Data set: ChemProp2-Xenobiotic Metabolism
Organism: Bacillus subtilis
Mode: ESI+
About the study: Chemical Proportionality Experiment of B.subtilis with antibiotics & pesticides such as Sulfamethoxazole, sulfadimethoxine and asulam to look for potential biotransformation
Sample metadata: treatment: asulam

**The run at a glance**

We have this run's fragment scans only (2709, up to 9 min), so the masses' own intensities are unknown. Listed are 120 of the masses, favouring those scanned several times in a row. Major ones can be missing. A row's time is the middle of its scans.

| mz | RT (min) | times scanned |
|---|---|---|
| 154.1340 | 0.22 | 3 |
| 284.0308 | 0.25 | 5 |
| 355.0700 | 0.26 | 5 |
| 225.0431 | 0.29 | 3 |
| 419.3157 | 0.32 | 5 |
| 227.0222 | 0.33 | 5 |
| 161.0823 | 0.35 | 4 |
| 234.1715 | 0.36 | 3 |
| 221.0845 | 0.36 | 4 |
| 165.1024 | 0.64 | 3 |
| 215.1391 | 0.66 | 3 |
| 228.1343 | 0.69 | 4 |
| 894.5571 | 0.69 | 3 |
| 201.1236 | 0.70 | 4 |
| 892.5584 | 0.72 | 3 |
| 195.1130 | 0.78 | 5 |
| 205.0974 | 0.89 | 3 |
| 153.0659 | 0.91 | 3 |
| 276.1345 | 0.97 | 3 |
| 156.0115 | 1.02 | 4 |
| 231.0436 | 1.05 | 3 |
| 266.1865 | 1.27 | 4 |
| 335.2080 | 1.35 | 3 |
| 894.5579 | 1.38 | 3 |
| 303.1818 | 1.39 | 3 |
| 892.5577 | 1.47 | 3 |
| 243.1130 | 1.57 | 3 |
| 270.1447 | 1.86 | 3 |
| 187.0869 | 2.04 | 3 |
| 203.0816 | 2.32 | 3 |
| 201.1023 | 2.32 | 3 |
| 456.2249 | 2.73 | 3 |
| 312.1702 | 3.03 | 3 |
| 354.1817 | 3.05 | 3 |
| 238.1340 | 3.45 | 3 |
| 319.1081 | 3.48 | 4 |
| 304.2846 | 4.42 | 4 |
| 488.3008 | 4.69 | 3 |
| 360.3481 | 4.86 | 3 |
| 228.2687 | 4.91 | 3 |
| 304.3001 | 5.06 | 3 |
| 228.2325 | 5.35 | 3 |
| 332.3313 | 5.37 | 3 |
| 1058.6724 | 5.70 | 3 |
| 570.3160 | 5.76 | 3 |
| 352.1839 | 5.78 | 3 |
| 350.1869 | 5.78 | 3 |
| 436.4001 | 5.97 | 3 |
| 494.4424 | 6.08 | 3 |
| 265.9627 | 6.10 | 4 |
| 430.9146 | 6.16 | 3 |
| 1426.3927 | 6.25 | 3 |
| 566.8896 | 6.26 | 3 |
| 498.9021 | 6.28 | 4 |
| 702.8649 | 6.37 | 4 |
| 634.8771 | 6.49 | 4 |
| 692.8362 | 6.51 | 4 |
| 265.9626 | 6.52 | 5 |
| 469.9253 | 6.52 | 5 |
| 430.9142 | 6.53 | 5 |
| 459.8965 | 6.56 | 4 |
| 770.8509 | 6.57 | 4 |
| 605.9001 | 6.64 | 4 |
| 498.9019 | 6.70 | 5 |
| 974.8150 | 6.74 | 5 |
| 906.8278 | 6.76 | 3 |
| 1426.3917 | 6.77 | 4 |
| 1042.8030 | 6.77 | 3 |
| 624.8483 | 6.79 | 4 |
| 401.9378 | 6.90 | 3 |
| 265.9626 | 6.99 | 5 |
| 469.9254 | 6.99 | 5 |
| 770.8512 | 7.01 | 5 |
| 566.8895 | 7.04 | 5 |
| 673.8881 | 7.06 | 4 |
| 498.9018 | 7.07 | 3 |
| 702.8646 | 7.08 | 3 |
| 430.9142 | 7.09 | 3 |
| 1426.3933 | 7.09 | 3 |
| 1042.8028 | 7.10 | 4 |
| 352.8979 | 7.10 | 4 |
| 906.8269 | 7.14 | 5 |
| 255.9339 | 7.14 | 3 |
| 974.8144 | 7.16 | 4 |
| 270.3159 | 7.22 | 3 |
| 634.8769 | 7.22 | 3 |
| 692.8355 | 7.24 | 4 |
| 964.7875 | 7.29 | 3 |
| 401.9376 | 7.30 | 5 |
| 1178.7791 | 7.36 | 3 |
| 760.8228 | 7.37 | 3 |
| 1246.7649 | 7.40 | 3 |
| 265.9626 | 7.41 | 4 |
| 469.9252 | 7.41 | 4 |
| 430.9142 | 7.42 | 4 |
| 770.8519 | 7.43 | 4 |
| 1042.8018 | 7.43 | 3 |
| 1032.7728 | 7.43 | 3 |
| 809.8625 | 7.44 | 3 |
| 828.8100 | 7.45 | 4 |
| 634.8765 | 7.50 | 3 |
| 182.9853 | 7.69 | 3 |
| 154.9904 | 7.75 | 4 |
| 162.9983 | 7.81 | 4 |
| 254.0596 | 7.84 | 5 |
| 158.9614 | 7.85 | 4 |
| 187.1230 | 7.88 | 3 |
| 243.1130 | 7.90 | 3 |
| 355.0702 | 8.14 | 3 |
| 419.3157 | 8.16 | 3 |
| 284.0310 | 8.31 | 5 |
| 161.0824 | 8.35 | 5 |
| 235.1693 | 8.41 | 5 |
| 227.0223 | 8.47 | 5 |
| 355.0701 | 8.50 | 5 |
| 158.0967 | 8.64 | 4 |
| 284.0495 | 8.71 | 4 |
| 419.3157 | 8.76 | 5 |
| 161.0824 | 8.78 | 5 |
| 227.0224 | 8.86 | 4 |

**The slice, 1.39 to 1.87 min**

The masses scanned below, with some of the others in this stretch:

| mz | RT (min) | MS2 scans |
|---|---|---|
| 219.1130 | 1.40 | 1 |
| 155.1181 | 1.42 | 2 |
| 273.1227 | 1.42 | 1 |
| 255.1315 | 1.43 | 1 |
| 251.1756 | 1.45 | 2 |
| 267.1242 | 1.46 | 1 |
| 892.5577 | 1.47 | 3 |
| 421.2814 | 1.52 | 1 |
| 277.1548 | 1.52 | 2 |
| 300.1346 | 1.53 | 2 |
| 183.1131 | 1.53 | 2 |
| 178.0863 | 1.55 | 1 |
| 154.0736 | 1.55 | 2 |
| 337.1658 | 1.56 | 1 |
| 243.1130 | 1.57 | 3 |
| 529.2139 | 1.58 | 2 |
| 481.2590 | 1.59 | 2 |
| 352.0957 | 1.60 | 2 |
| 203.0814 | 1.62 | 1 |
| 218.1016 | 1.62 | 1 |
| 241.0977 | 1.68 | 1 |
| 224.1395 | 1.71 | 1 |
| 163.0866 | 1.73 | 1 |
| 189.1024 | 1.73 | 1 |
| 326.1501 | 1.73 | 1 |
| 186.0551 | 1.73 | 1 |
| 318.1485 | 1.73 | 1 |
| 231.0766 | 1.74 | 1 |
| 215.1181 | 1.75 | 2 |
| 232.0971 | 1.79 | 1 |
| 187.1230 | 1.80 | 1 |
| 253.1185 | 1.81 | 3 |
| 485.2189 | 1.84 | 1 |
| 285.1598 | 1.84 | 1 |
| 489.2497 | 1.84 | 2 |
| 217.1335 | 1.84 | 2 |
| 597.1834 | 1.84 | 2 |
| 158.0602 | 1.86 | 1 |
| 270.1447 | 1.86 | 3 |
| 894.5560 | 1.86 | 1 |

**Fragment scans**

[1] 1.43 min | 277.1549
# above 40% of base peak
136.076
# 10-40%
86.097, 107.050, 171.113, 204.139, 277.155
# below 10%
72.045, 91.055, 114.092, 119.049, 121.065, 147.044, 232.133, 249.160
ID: Putatively Cyclo(Tyr-Leu) (C15H20N2O3, [M+H]+): CC(C)CC1NC(=O)C(Cc2ccc(O)cc2)NC1=O Stereochemistry is not determined. Belongs to Carboxylic acids and derivatives.
Fragment ions:
277.155 = C15H21N2O3+ (precursor)
249.160 = C14H21N2O2+ (CO lost)
232.133 = C14H18NO2+ (CH3NO lost)
204.139 = C13H18NO+ (C2H3NO2 lost)
171.113 = C8H15N2O2+
147.044 = C9H7O2+
136.076 = C8H10NO+
121.065 = C8H9O+
119.049 = C8H7O+
114.092 = C6H12NO+
107.050 = C7H7O+
91.055 = C7H7+
86.097 = C5H12N+
72.045 = C3H6NO+

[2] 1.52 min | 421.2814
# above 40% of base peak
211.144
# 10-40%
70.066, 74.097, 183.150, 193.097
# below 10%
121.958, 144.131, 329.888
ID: Composition C22H37N4O4+; not identified further. Likely class: Carboxylic acids and derivatives.
Fragment ions:
211.144 = C11H19N2O2+
193.097 = C10H13N2O2+
183.150 = C10H19N2O+
74.097 = C4H12N+
70.066 = C4H8N+

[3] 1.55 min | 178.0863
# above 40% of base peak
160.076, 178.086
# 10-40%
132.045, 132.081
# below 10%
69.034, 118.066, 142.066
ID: Ion C10H12NO2+, likely [M+H]+ of C10H11NO2; structure open.
Chance of each structure for C10H11NO2 [M+H]+:
3-(2-hydroxyethyl)-1,3-dihydroindol-2-one, O=C1Nc2ccccc2C1CCO (0.09)
3-hydroxy-1,3,4,5-tetrahydro-1-benzazepin-2-one, O=C1Nc2ccccc2CCC1O (0.08)
3a-Hydroxyfuroindoline, OC12CCOC1Nc1ccccc12 (0.04)
CC1c2ccccc2NC(=O)C1O (in silico) (0.03)
none of these (0.76)
Fragment ions:
178.086 = C10H12NO2+ (precursor)
160.076 = C10H10NO+ (H2O lost)
132.081 = C9H10N+ (CH2O2 lost)
132.045 = C8H6NO+ (C2H6O lost)
118.066 = C8H8N+ (C2H4O2 lost)

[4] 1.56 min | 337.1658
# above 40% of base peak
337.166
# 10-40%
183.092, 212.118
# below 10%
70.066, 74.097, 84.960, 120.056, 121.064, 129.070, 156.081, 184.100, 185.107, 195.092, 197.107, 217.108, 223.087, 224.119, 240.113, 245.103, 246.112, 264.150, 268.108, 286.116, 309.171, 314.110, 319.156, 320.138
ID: Ion C19H21N4O2+, likely [M+H]+ of C19H20N4O2; structure open. Likely class: Carboxylic acids and derivatives.
Chance of each structure for C19H20N4O2 [M+H]+:
O=C1C2Cc3[nH]cnc3C(Cc3ccccc3)N2C(=O)C2CCCN12 (in silico) (0.11)
O=C1NC(Cc2ncn3c2CCc2ccccc2-3)C(=O)N2CCCC12 (in silico) (0.04)
none of these (0.85)
Fragment ions:
337.166 = C19H21N4O2+ (precursor)
309.171 = C18H21N4O+ (CO lost)
268.108 = C15H14N3O2+ (C4H7N lost)
264.150 = C17H18N3+ (C2H3NO2 lost)
246.112 = C12H14N4O2+•
245.103 = C12H13N4O2+ (C7H8 lost)
217.108 = C11H13N4O+
212.118 = C13H14N3+
197.107 = C13H13N2+
195.092 = C13H11N2+
185.107 = C12H13N2+
183.092 = C12H11N2+
156.081 = C11H10N+
70.066 = C4H8N+

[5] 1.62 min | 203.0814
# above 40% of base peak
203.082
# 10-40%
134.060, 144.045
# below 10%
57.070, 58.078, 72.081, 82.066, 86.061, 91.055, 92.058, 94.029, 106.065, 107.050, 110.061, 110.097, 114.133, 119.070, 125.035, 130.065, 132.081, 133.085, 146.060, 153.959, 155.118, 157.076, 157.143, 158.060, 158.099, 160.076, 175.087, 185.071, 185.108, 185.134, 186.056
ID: Ion formula probably C11H11N2O2+.
Fragment ions:
203.082 = C11H11N2O2+ (precursor)
186.056 = C11H8NO2+ (NH3 lost)
185.071 = C11H9N2O+ (H2O lost)
175.087 = C10H11N2O+ (CO lost)
160.076 = C10H10NO+ (HNCO lost)
158.060 = C10H8NO+ (CH3NO lost)
157.076 = C10H9N2+ (CH2O2 lost)
146.060 = C9H8NO+ (C2H3NO lost)
144.045 = C9H6NO+ (C2H5NO lost)
134.060 = C8H8NO+ (C3H3NO lost)
132.081 = C9H10N+ (C2HNO2 lost)
130.065 = C9H8N+ (C2H3NO2 lost)
125.035 = C5H5N2O2+ (C6H6 lost)
110.061 = C6H8NO+ (C5H3NO lost)
107.050 = C7H7O+ (C4H4N2O lost)
106.065 = C7H8N+ (C4H3NO2 lost)
94.029 = C5H4NO+
91.055 = C7H7+
82.066 = C5H8N+

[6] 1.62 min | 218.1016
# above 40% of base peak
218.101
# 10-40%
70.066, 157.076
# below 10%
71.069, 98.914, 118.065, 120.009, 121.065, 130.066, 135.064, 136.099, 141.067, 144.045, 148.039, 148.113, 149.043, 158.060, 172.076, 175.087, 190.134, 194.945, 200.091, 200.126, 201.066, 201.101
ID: Neutral losses: H2O to 200.091. Fragments with one fitting formula: 148.113 C10H14N+, 130.066 C9H8N+, 118.065 C8H8N+. Possible markers: 130.066 (indole methylene).

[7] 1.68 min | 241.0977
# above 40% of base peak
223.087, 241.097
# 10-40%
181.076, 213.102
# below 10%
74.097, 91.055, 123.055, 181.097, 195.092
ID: Composition C14H13N2O2+; not identified further.
Fragment ions:
241.097 = C14H13N2O2+ (precursor)
223.087 = C14H11N2O+ (H2O lost)
213.102 = C13H13N2O+ (CO lost)
195.092 = C13H11N2+ (CH2O2 lost)
181.076 = C12H9N2+ (C2H4O2 lost)
123.055 = C6H7N2O+

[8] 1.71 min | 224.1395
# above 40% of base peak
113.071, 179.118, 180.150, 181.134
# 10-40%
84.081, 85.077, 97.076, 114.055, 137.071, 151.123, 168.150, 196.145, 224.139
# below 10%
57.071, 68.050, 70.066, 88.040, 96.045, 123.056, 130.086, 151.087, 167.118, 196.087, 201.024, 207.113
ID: Composition C11H18N3O2+; not identified further.
Fragment ions:
224.139 = C11H18N3O2+ (precursor)
196.145 = C10H18N3O+ (CO lost)
181.134 = C10H17N2O+ (HNCO lost)
180.150 = C10H18N3+ (CO2 lost)
179.118 = C10H15N2O+ (CH3NO lost)
168.150 = C9H18N3+ (C2O2 lost)
167.118 = C9H15N2O+ (C2H3NO lost)
151.123 = C9H15N2+ (C2H3NO2 lost)
151.087 = C8H11N2O+ (C3H7NO lost)
137.071 = C7H9N2O+ (C4H9NO lost)
130.086 = C6H12NO2+ (C5H6N2 lost)
114.055 = C5H8NO2+
113.071 = C5H9N2O+
97.076 = C5H9N2+
96.045 = C5H6NO+
85.077 = C4H9N2+
84.081 = C5H10N+
57.071 = C4H9+

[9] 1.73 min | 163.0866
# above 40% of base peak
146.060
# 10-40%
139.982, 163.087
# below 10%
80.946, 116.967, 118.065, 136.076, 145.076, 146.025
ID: Composition C9H11N2O+; not identified further.
Fragment ions:
163.087 = C9H11N2O+ (precursor)
146.060 = C9H8NO+ (NH3 lost)
145.076 = C9H9N2+ (H2O lost)

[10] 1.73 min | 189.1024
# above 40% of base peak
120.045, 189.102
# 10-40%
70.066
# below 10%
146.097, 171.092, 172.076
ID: Ion C11H13N2O+, likely [M+H]+ of C11H12N2O; structure open.
Chance of each structure for C11H12N2O [M+H]+:
1,2,3,9-tetrahydropyrrolo[2,1-b]quinazolin-9-ol, OC1c2ccccc2N=C2CCCN21 (0.49)
2-propan-2-yl-3H-quinazolin-4-one, CC(C)c1nc2ccccc2c(=O)[nH]1 (0.06)
none of these (0.45)
Fragment ions:
189.102 = C11H13N2O+ (precursor)
146.097 = C10H12N+ (HNCO lost)
120.045 = C7H6NO+ (C4H7N lost)
70.066 = C4H8N+

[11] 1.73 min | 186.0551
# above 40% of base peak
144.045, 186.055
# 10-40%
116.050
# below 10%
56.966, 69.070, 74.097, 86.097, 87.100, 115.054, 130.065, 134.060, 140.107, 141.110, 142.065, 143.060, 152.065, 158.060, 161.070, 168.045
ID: Composition C11H8NO2+; not identified further.
Fragment ions:
186.055 = C11H8NO2+ (precursor)
168.045 = C11H6NO+ (H2O lost)
144.045 = C9H6NO+ (C2H2O lost)
142.065 = C10H8N+ (CO2 lost)
130.065 = C9H8N+ (C2O2 lost)
116.050 = C8H6N+ (C3H2O2 lost)
115.054 = C9H7+ (C2HNO2 lost)

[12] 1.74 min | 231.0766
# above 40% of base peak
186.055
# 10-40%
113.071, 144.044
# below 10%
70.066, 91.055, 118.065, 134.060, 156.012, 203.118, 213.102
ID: Ion C12H11N2O3+, likely [M+H]+ of C12H10N2O3; structure open.
Fragment ions:
186.055 = C11H8NO2+ (CH3NO lost)
144.044 = C9H6NO+ (C3H5NO2 lost)
118.065 = C8H8N+
91.055 = C7H7+

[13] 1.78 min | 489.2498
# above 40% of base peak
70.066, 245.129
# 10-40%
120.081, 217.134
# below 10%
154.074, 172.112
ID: Composition C28H33N4O4+; not identified further. Likely class: Carboxylic acids and derivatives.
Fragment ions:
245.129 = C14H17N2O2+
217.134 = C13H17N2O+
120.081 = C8H10N+
70.066 = C4H8N+

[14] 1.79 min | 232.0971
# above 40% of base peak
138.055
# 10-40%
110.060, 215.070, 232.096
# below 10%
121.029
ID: Composition C13H14NO3+; not identified further.
Fragment ions:
232.096 = C13H14NO3+ (precursor)
215.070 = C13H11O3+ (NH3 lost)
138.055 = C7H8NO2+ (C6H6O lost)
121.029 = C7H5O2+
110.060 = C6H8NO+

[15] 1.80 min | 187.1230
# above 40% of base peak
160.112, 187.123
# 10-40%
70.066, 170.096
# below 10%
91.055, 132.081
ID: Composition C12H15N2+; not identified further.
Fragment ions:
187.123 = C12H15N2+ (precursor)
170.096 = C12H12N+ (NH3 lost)
160.112 = C11H14N+ (HCN lost)
70.066 = C4H8N+

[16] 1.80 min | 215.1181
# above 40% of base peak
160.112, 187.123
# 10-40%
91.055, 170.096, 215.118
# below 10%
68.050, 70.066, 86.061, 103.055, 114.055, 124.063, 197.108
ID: Composition C13H15N2O+; not identified further.
Fragment ions:
215.118 = C13H15N2O+ (precursor)
197.108 = C13H13N2+ (H2O lost)
187.123 = C12H15N2+ (CO lost)
170.096 = C12H12N+ (CH3NO lost)
160.112 = C11H14N+ (C2HNO lost)
103.055 = C8H7+
91.055 = C7H7+
70.066 = C4H8N+

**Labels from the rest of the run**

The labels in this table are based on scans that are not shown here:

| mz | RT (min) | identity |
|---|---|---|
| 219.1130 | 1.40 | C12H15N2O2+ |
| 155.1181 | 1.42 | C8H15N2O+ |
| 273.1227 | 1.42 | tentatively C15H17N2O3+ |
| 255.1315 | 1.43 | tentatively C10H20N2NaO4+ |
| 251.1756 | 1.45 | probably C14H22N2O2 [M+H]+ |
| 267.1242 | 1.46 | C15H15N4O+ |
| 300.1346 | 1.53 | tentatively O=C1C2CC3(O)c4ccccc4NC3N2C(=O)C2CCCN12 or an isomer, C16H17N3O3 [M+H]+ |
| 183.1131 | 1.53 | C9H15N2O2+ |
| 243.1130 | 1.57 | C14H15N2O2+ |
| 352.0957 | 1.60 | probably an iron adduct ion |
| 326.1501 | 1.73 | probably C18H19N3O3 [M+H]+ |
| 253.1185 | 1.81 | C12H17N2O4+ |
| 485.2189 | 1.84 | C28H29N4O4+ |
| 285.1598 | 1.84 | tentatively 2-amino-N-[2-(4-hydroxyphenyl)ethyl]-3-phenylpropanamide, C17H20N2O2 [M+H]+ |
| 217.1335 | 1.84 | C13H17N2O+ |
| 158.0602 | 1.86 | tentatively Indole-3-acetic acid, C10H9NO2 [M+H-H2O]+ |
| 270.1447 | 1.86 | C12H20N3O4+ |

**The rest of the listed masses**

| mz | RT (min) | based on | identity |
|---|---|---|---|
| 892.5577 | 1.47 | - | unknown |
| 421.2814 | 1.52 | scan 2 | C22H37N4O4+ |
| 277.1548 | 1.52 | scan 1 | putatively Cyclo(Tyr-Leu) or an isomer, C15H20N2O3 [M+H]+ |
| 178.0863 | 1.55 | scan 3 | probably C10H11NO2 [M+H]+ |
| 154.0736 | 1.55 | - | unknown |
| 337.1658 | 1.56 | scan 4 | probably C19H20N4O2 [M+H]+ |
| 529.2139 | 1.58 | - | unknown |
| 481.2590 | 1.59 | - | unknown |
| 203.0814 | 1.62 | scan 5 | tentatively C11H11N2O2+ |
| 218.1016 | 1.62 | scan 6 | unknown |
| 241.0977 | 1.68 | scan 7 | C14H13N2O2+ |
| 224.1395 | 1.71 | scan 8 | C11H18N3O2+ |
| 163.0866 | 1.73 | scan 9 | C9H11N2O+ |
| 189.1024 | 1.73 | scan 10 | probably C11H12N2O [M+H]+ |
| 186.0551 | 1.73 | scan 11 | C11H8NO2+ |
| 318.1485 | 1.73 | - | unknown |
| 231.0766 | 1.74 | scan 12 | probably C12H10N2O3 [M+H]+ |
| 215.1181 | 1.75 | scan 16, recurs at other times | C13H15N2O+ (perhaps background, or a peak's tail) |
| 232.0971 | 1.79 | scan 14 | C13H14NO3+ |
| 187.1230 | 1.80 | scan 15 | C12H15N2+ |
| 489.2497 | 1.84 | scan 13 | C28H33N4O4+ |
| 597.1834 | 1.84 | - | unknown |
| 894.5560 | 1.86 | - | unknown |